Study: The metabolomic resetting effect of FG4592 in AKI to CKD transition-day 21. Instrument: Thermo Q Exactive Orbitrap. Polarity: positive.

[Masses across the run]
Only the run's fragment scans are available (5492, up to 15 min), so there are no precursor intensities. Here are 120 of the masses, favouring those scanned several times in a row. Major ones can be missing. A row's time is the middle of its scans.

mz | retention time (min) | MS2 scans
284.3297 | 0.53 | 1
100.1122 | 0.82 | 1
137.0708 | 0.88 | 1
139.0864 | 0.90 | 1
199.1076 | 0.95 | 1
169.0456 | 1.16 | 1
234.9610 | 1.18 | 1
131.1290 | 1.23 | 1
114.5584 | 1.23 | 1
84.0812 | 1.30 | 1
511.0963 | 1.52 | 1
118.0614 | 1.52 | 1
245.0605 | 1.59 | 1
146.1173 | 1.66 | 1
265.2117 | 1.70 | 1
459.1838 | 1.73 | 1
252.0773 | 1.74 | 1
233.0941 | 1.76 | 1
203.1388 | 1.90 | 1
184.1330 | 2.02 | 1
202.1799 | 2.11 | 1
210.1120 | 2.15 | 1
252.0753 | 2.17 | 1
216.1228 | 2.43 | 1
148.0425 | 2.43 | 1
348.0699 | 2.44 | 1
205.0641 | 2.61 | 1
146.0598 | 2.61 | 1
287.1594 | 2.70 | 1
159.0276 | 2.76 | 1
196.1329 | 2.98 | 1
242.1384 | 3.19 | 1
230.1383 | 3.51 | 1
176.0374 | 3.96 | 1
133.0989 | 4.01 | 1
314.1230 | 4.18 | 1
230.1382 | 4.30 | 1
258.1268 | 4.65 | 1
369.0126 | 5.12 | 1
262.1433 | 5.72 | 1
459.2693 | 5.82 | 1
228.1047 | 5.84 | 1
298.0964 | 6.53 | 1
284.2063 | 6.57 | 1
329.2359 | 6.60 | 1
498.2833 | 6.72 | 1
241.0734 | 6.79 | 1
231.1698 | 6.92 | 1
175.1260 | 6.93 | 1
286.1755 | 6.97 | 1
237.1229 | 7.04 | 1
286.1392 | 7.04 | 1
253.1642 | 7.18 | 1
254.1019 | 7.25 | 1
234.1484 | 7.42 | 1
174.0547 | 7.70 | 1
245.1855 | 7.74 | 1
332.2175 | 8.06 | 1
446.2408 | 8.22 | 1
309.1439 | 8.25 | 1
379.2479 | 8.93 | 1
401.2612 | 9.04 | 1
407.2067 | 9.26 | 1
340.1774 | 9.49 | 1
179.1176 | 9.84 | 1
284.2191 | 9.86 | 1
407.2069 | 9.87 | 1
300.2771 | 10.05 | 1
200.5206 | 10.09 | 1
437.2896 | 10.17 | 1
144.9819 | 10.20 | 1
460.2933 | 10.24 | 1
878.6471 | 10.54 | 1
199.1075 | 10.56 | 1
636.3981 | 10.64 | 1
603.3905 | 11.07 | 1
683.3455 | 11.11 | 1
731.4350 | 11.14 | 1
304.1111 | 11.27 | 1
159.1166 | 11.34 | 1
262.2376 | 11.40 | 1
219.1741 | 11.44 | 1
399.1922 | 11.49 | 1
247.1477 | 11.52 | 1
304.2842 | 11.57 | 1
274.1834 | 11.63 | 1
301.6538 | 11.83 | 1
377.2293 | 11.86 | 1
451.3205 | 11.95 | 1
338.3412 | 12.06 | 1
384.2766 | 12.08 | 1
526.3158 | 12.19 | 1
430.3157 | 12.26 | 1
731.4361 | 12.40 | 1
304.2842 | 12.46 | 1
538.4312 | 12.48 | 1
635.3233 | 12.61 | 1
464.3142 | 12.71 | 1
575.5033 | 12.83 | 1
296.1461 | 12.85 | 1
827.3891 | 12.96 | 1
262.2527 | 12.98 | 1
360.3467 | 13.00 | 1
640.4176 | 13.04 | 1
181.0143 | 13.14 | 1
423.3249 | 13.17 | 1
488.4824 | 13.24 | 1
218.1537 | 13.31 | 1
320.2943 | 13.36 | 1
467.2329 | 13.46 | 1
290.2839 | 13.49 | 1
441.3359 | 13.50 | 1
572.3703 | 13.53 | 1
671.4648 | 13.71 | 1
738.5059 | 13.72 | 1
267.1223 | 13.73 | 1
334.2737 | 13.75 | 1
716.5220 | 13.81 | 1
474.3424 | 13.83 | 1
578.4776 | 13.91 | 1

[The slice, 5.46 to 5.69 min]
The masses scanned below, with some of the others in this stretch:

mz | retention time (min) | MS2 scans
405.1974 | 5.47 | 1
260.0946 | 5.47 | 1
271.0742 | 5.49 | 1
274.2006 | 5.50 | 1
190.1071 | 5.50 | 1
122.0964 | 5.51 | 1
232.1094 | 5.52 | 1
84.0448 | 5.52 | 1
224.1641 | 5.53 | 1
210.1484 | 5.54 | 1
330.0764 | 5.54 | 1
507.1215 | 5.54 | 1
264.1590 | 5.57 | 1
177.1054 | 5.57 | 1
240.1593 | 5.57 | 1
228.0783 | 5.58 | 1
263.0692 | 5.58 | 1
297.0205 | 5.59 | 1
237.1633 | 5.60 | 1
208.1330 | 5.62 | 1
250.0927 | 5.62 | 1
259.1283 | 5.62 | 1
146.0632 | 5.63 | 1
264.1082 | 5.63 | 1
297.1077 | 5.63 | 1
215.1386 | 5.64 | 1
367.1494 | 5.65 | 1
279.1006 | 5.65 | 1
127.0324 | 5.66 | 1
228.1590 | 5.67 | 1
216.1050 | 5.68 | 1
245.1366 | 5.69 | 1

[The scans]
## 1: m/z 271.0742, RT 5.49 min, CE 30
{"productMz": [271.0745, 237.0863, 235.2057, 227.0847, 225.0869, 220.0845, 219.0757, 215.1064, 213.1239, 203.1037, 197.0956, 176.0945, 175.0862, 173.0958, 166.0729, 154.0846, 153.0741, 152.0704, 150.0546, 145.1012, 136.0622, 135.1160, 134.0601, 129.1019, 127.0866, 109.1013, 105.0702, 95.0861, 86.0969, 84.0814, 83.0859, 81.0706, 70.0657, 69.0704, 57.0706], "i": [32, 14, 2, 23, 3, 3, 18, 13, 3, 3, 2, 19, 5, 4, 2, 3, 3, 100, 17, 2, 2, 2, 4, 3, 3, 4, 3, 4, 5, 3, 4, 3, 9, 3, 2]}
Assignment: C11H15N2O4S+; most likely C11H14N2O4S as [M+H]+. No structure assigned. (p = 0.74).
Candidates for C11H14N2O4S [M+H]+, with the chance of each: Cc1ncc(CO)c(C2NC(C(=O)O)CS2)c1O (0.23); Cc1ncc(CO)c(C=NC(CS)C(=O)O)c1O (in silico) (0.04); something else (0.73)
Peak formulas, by exact mass: 70.0657 C4H8N+; 83.0859 C6H11+; 86.0969 C5H12N+; 134.0601 C8H8NO+; 150.0546 C8H8NO2+; 152.0704 C8H10NO2+; 175.0862 C10H11N2O+ (loss of CH4O3S); 176.0945 C10H12N2O+•; 227.0847 C10H15N2O2S+ (loss of CO2); 271.0745 precursor

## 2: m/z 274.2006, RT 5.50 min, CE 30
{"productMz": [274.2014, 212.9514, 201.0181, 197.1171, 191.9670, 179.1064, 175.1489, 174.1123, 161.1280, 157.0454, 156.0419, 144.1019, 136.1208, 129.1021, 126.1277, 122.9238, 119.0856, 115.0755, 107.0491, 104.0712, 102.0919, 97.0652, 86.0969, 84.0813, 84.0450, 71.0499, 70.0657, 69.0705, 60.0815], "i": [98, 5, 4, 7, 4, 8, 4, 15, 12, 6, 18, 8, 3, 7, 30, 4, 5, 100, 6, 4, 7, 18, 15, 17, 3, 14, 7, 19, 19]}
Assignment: Composition C14H28NO4+; not identified further. (p = 0.94).
Peak formulas, by exact mass: 60.0815 C3H10N+; 69.0705 C5H9+; 70.0657 C4H8N+; 71.0499 C4H7O+; 84.0813 C5H10N+; 86.0969 C5H12N+; 97.0652 C6H9O+; 102.0919 C5H12NO+; 107.0491 C7H7O+; 115.0755 C6H11O2+; 119.0856 C9H11+; 126.1277 C8H16N+; 144.1019 C7H14NO2+; 174.1123 C8H16NO3+; 179.1064 C11H15O2+; 197.1171 C11H17O3+; 274.2014 precursor

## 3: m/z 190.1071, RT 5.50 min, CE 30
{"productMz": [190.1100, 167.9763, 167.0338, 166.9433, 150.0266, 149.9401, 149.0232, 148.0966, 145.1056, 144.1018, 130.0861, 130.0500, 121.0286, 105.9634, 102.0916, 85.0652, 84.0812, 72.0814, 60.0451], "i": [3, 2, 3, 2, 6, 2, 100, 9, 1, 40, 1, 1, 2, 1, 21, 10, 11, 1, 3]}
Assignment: Composition C8H16NO4+; not identified further. Some main peaks are unassigned, so the spectrum may be mixed. The spectrum may be mixed.

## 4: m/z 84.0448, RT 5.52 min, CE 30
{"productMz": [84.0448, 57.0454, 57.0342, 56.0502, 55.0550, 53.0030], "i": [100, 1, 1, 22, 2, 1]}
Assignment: C4H6NO+; most likely C4H5NO as [M+H]+. No structure assigned. (p = 0.80).
Peak formulas, by exact mass: 53.0030 C3HO+ (loss of CH5N); 56.0502 C3H6N+ (loss of CO); 57.0342 C3H5O+ (loss of HCN); 84.0448 precursor

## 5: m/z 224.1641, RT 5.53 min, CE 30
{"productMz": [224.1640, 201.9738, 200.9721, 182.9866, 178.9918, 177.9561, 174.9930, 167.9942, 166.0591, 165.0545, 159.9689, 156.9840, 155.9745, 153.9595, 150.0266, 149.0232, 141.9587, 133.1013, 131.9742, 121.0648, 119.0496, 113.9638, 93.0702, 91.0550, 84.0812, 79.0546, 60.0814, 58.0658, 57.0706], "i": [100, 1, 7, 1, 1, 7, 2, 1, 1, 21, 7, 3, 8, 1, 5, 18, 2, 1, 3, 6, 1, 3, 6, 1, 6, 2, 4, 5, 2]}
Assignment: Composition C13H22NO2+; not identified further. The spectrum may be mixed.

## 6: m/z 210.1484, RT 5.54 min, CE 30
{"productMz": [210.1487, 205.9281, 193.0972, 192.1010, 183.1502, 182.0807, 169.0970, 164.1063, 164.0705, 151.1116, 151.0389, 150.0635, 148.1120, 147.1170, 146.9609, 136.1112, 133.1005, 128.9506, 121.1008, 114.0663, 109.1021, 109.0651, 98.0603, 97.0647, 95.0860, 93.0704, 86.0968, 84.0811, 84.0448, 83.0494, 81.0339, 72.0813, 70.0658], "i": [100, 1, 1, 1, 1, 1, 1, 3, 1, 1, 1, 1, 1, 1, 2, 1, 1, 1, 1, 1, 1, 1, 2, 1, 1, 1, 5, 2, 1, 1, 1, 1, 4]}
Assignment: Best ion formula, uncertain: C12H20NO2+. (p = 0.90).
Peak formulas, by exact mass: 70.0658 C4H8N+; 72.0813 C4H10N+; 81.0339 C5H5O+; 83.0494 C5H7O+; 84.0448 C4H6NO+; 84.0811 C5H10N+; 86.0968 C5H12N+; 93.0704 C7H9+; 95.0860 C7H11+; 97.0647 C6H9O+; 98.0603 C5H8NO+; 109.0651 C7H9O+; 109.1021 C8H13+; 121.1008 C9H13+ (loss of C3H7NO2); 133.1005 C10H13+ (loss of C2H7NO2); 147.1170 C11H15+ (loss of CH5NO2); 148.1120 C10H14N+ (loss of C2H6O2); 151.1116 C10H15O+ (loss of C2H5NO); 210.1487 precursor

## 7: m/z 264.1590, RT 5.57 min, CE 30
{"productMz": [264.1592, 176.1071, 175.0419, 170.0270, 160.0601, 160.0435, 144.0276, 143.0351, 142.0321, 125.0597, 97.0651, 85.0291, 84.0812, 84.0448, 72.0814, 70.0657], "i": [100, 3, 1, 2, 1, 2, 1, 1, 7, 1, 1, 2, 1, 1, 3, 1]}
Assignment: Best ion formula, uncertain: C15H22NO3+.

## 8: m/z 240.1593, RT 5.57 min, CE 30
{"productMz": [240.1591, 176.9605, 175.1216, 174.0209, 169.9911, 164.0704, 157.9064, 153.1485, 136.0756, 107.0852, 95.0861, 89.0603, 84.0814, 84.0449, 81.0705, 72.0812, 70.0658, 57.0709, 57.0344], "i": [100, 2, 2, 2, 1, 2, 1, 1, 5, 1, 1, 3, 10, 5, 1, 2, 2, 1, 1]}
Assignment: Best ion formula, uncertain: C13H22NO3+. (p = 0.80).
Peak formulas, by exact mass: 57.0344 C3H5O+; 57.0709 C4H9+; 70.0658 C4H8N+; 72.0812 C4H10N+; 81.0705 C6H9+; 84.0449 C4H6NO+; 84.0814 C5H10N+; 95.0861 C7H11+; 107.0852 C8H11+; 136.0756 C8H10NO+; 240.1591 precursor

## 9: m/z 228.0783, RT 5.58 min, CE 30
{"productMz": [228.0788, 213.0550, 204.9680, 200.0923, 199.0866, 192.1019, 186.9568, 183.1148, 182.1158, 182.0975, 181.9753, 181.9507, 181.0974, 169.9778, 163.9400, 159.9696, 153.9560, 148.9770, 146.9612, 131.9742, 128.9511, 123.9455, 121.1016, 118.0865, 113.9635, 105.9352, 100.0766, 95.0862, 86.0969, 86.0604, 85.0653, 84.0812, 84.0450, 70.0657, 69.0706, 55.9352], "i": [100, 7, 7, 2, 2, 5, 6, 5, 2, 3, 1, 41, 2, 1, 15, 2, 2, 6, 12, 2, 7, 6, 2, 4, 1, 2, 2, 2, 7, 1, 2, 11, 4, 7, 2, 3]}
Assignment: Small ions: 95.0862 C7H11+, 86.0969 C5H12N+, 84.0812 C5H10N+, 84.0450 C4H6NO+, 70.0657 C4H8N+. The spectrum may be mixed.

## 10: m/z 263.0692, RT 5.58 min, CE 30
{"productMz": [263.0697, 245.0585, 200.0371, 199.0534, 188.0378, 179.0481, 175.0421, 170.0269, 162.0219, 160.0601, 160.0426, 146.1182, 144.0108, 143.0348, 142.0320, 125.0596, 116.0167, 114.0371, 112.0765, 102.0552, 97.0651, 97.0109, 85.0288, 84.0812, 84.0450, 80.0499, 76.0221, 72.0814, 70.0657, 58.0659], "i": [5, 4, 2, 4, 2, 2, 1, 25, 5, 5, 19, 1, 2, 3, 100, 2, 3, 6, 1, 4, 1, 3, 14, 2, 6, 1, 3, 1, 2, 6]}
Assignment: Composition C9H15N2O5S+; not identified further. (p = 0.99). Likely class: Carboxylic acids and derivatives.
Candidates for C9H16N2O6S [M+H-H2O]+, with the chance of each: O=C(O)CCC(O)NC(CS)C(=O)NCC(=O)O (in silico) (0.16); something else (0.84)
Peak formulas, by exact mass: 58.0659 C3H8N+; 84.0450 C4H6NO+; 85.0288 C4H5O2+; 102.0552 C4H8NO2+; 114.0371 C5H8NS+; 142.0320 C6H8NOS+; 160.0426 C6H10NO2S+; 160.0601 C6H10NO4+; 162.0219 C5H8NO3S+; 170.0269 C7H8NO2S+ (loss of C2H7NO3); 199.0534 C8H11N2O2S+ (loss of CH2O2 + H2O); 263.0697 precursor

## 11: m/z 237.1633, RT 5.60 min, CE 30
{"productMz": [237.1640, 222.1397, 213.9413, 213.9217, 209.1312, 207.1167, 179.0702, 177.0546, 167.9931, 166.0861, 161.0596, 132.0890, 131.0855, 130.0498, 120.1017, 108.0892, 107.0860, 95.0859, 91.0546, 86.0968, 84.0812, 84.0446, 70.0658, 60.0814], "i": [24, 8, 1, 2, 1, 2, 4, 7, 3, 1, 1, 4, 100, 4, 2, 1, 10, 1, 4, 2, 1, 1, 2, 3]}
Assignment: Best ion formula, uncertain: C18H21+. The call may need more than this one scan. (p = 0.83).
Candidates, with the chance of each: 1,1-bis(3,5-dimethylphenyl)ethanol, Cc1cc(C)cc(C(C)(O)c2cc(C)cc(C)c2)c1 as [M+H-H2O]+ (0.06); 4-[1-(3,4-dimethylphenyl)ethenyl]-1,2-dimethylbenzene, C=C(c1ccc(C)c(C)c1)c1ccc(C)c(C)c1 as [M+H]+ (0.04); 1-[1-(3,5-dimethylphenyl)ethenyl]-3,5-dimethylbenzene, C=C(c1cc(C)cc(C)c1)c1cc(C)cc(C)c1 as [M+H]+ (0.03); something else (0.87)
Peak formulas, by exact mass: 107.0860 C8H11+; 131.0855 C10H11+; 237.1640 precursor

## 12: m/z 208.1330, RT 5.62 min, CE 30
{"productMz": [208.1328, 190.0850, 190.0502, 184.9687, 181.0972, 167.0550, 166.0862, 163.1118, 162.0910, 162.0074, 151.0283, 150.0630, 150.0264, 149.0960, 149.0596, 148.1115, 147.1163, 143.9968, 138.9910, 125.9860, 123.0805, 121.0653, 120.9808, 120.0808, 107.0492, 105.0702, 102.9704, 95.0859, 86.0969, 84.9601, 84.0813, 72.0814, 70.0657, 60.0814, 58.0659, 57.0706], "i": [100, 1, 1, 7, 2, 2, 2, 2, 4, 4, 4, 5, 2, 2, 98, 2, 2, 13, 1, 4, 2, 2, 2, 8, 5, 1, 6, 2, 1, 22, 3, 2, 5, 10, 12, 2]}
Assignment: Composition C12H18NO2+; not identified further. (p = 1.00).
Peak formulas, by exact mass: 58.0659 C3H8N+; 60.0814 C3H10N+; 70.0657 C4H8N+; 107.0492 C7H7O+; 120.0808 C8H10N+ (loss of C4H8O2); 149.0596 C9H9O2+ (loss of C3H9N); 162.0910 C10H12NO+ (loss of C2H6O); 208.1328 precursor

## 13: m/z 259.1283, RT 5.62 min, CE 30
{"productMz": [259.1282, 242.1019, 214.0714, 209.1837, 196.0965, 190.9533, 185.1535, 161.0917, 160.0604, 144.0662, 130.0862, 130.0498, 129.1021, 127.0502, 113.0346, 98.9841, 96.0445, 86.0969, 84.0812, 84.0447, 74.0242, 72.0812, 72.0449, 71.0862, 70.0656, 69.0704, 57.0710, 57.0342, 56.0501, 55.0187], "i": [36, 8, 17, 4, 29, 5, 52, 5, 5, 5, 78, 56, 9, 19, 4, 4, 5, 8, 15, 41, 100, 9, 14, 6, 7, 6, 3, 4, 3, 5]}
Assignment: C11H19N2O5+; most likely C11H18N2O5 as [M+H]+. No structure assigned. (p = 0.85).
Candidates for C11H18N2O5 [M+H]+, with the chance of each: C=C(C)CC(NC(=O)CCC(N)C(=O)O)C(=O)O (in silico) (0.12); something else (0.88)
Peak formulas, by exact mass: 55.0187 C3H3O+; 69.0704 C5H9+; 70.0656 C4H8N+; 71.0862 C5H11+; 72.0449 C3H6NO+; 72.0812 C4H10N+; 74.0242 C2H4NO2+; 84.0447 C4H6NO+; 84.0812 C5H10N+; 86.0969 C5H12N+; 96.0445 C5H6NO+; 113.0346 C4H5N2O2+; 127.0502 C5H7N2O2+; 129.1021 C6H13N2O+; 130.0498 C5H8NO3+; 130.0862 C6H12NO2+; 144.0662 C6H10NO3+; 160.0604 C6H10NO4+ (loss of C5H9NO); 161.0917 C6H13N2O3+ (loss of C5H6O2); 196.0965 C10H14NO3+ (loss of CH5NO2); 214.0714 C9H12NO5+ (loss of C2H7N); 242.1019 C11H16NO5+ (loss of NH3); 259.1282 precursor

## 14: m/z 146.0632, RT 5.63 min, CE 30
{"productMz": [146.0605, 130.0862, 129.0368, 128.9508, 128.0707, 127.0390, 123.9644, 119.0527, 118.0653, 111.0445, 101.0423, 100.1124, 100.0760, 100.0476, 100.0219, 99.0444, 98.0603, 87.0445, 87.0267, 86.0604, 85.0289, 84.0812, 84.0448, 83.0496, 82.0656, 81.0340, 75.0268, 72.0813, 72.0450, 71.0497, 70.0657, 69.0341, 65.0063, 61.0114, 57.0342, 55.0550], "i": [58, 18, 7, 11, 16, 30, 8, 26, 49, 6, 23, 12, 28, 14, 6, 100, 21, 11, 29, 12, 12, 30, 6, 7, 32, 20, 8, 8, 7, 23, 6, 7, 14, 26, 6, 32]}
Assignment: Precursor loses HCN to 119.0527, CH3NO to 101.0423, CH4S to 98.0603. Small ions: 100.0760 C5H10NO+, 98.0603 C5H8NO+, 86.0604 C4H8NO+, 84.0812 C5H10N+, 84.0448 C4H6NO+, 83.0496 C5H7O+, 82.0656 C5H8N+, 72.0813 C4H10N+, 72.0450 C3H6NO+, 71.0497 C4H7O+, 70.0657 C4H8N+, 69.0341 C4H5O+.

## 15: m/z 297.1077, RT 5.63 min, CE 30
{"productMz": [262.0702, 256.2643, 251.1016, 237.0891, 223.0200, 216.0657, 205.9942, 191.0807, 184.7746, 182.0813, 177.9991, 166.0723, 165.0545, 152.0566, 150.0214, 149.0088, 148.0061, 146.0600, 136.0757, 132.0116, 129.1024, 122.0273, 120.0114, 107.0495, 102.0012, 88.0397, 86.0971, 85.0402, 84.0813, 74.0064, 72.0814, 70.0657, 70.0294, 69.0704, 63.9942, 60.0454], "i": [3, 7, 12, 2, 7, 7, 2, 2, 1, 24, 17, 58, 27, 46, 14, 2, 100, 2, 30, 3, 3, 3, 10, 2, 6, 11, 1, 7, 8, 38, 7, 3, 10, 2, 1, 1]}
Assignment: Best ion formula, uncertain: C13H17N2O6+. (p = 0.58) The spectrum may be mixed.
Candidates for C13H16N2O6 [M+H]+, with the chance of each: Aspartyltyrosine, NC(CC(=O)O)C(=O)NC(Cc1ccc(O)cc1)C(=O)O (0.38); something else (0.62)
Peak formulas, by exact mass: 70.0294 C3H4NO+; 72.0814 C4H10N+; 84.0813 C5H10N+; 85.0402 C3H5N2O+; 88.0397 C3H6NO2+; 136.0757 C8H10NO+; 152.0566 C4H10NO5+; 165.0545 C9H9O3+; 166.0723 C5H12NO5+; 182.0813 C9H12NO3+; 216.0657 C12H10NO3+

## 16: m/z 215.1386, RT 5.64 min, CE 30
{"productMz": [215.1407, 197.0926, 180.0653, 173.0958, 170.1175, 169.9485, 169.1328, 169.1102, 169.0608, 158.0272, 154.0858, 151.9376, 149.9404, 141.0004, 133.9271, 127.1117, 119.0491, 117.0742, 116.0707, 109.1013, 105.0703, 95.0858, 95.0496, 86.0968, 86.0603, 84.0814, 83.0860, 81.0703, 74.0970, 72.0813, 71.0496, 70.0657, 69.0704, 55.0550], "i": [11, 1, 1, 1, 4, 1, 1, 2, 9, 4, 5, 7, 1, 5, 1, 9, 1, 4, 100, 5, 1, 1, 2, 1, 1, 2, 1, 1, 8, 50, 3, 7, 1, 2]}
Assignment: [M+H]+ of C10H18N2O3. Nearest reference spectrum Valylproline, CC(C)C(N)C(=O)N1CCCC1C(=O)O; the fit is partial, so an isomer is as likely.
Peak formulas, by exact mass: 55.0550 C4H7+; 70.0657 C4H8N+; 72.0813 C4H10N+; 84.0814 C5H10N+; 86.0968 C5H12N+; 116.0707 C5H10NO2+ (loss of C5H9NO); 215.1407 precursor

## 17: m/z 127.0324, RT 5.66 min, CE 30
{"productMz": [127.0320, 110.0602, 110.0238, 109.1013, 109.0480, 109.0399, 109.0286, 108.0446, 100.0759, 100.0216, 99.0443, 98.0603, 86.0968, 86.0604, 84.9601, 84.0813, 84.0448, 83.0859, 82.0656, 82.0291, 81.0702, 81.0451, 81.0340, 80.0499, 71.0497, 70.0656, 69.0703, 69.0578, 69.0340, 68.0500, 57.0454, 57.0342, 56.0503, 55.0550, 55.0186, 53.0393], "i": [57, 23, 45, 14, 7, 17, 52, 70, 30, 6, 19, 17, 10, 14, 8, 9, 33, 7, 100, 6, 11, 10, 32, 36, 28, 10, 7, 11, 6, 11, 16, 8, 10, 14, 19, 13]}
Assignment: Small ions: 81.0451 C4H5N2+, 80.0499 C5H6N+, 68.0500 C4H6N+. The spectrum may be mixed.

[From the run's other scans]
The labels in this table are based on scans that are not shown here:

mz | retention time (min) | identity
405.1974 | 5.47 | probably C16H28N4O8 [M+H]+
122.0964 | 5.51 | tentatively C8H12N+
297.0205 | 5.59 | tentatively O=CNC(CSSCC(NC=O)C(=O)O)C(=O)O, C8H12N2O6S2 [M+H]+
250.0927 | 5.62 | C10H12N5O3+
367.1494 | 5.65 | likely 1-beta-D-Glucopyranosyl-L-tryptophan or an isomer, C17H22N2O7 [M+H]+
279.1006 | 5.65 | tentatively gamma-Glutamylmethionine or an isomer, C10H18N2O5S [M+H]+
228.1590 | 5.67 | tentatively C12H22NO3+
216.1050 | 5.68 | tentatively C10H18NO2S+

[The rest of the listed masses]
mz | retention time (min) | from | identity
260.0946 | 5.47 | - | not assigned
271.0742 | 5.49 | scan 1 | probably C11H14N2O4S [M+H]+
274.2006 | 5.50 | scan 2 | C14H28NO4+
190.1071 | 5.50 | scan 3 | probably C8H16NO4+ (the spectrum may be mixed)
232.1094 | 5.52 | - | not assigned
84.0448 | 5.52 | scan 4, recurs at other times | probably C4H5NO [M+H]+ (perhaps background, or a peak's tail)
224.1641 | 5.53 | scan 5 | probably C13H22NO2+ (the spectrum may be mixed)
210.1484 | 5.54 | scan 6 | tentatively C12H20NO2+
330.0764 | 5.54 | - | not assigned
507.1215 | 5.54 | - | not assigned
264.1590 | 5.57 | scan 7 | tentatively C15H22NO3+
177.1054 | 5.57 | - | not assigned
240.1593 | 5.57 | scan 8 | tentatively C13H22NO3+
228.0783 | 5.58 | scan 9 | not assigned
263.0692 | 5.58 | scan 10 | C9H15N2O5S+
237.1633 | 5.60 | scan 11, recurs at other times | tentatively C18H21+ (perhaps background, or a peak's tail)
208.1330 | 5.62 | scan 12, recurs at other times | C12H18NO2+ (perhaps background, or a peak's tail)
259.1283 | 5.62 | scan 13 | probably C11H18N2O5 [M+H]+
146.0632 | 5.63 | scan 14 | not assigned
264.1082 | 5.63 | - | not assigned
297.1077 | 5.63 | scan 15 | tentatively C13H17N2O6+ (the spectrum may be mixed)
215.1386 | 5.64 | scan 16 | tentatively Valylproline or an isomer, C10H18N2O3 [M+H]+
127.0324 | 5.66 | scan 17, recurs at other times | not assigned (perhaps background, or a peak's tail)
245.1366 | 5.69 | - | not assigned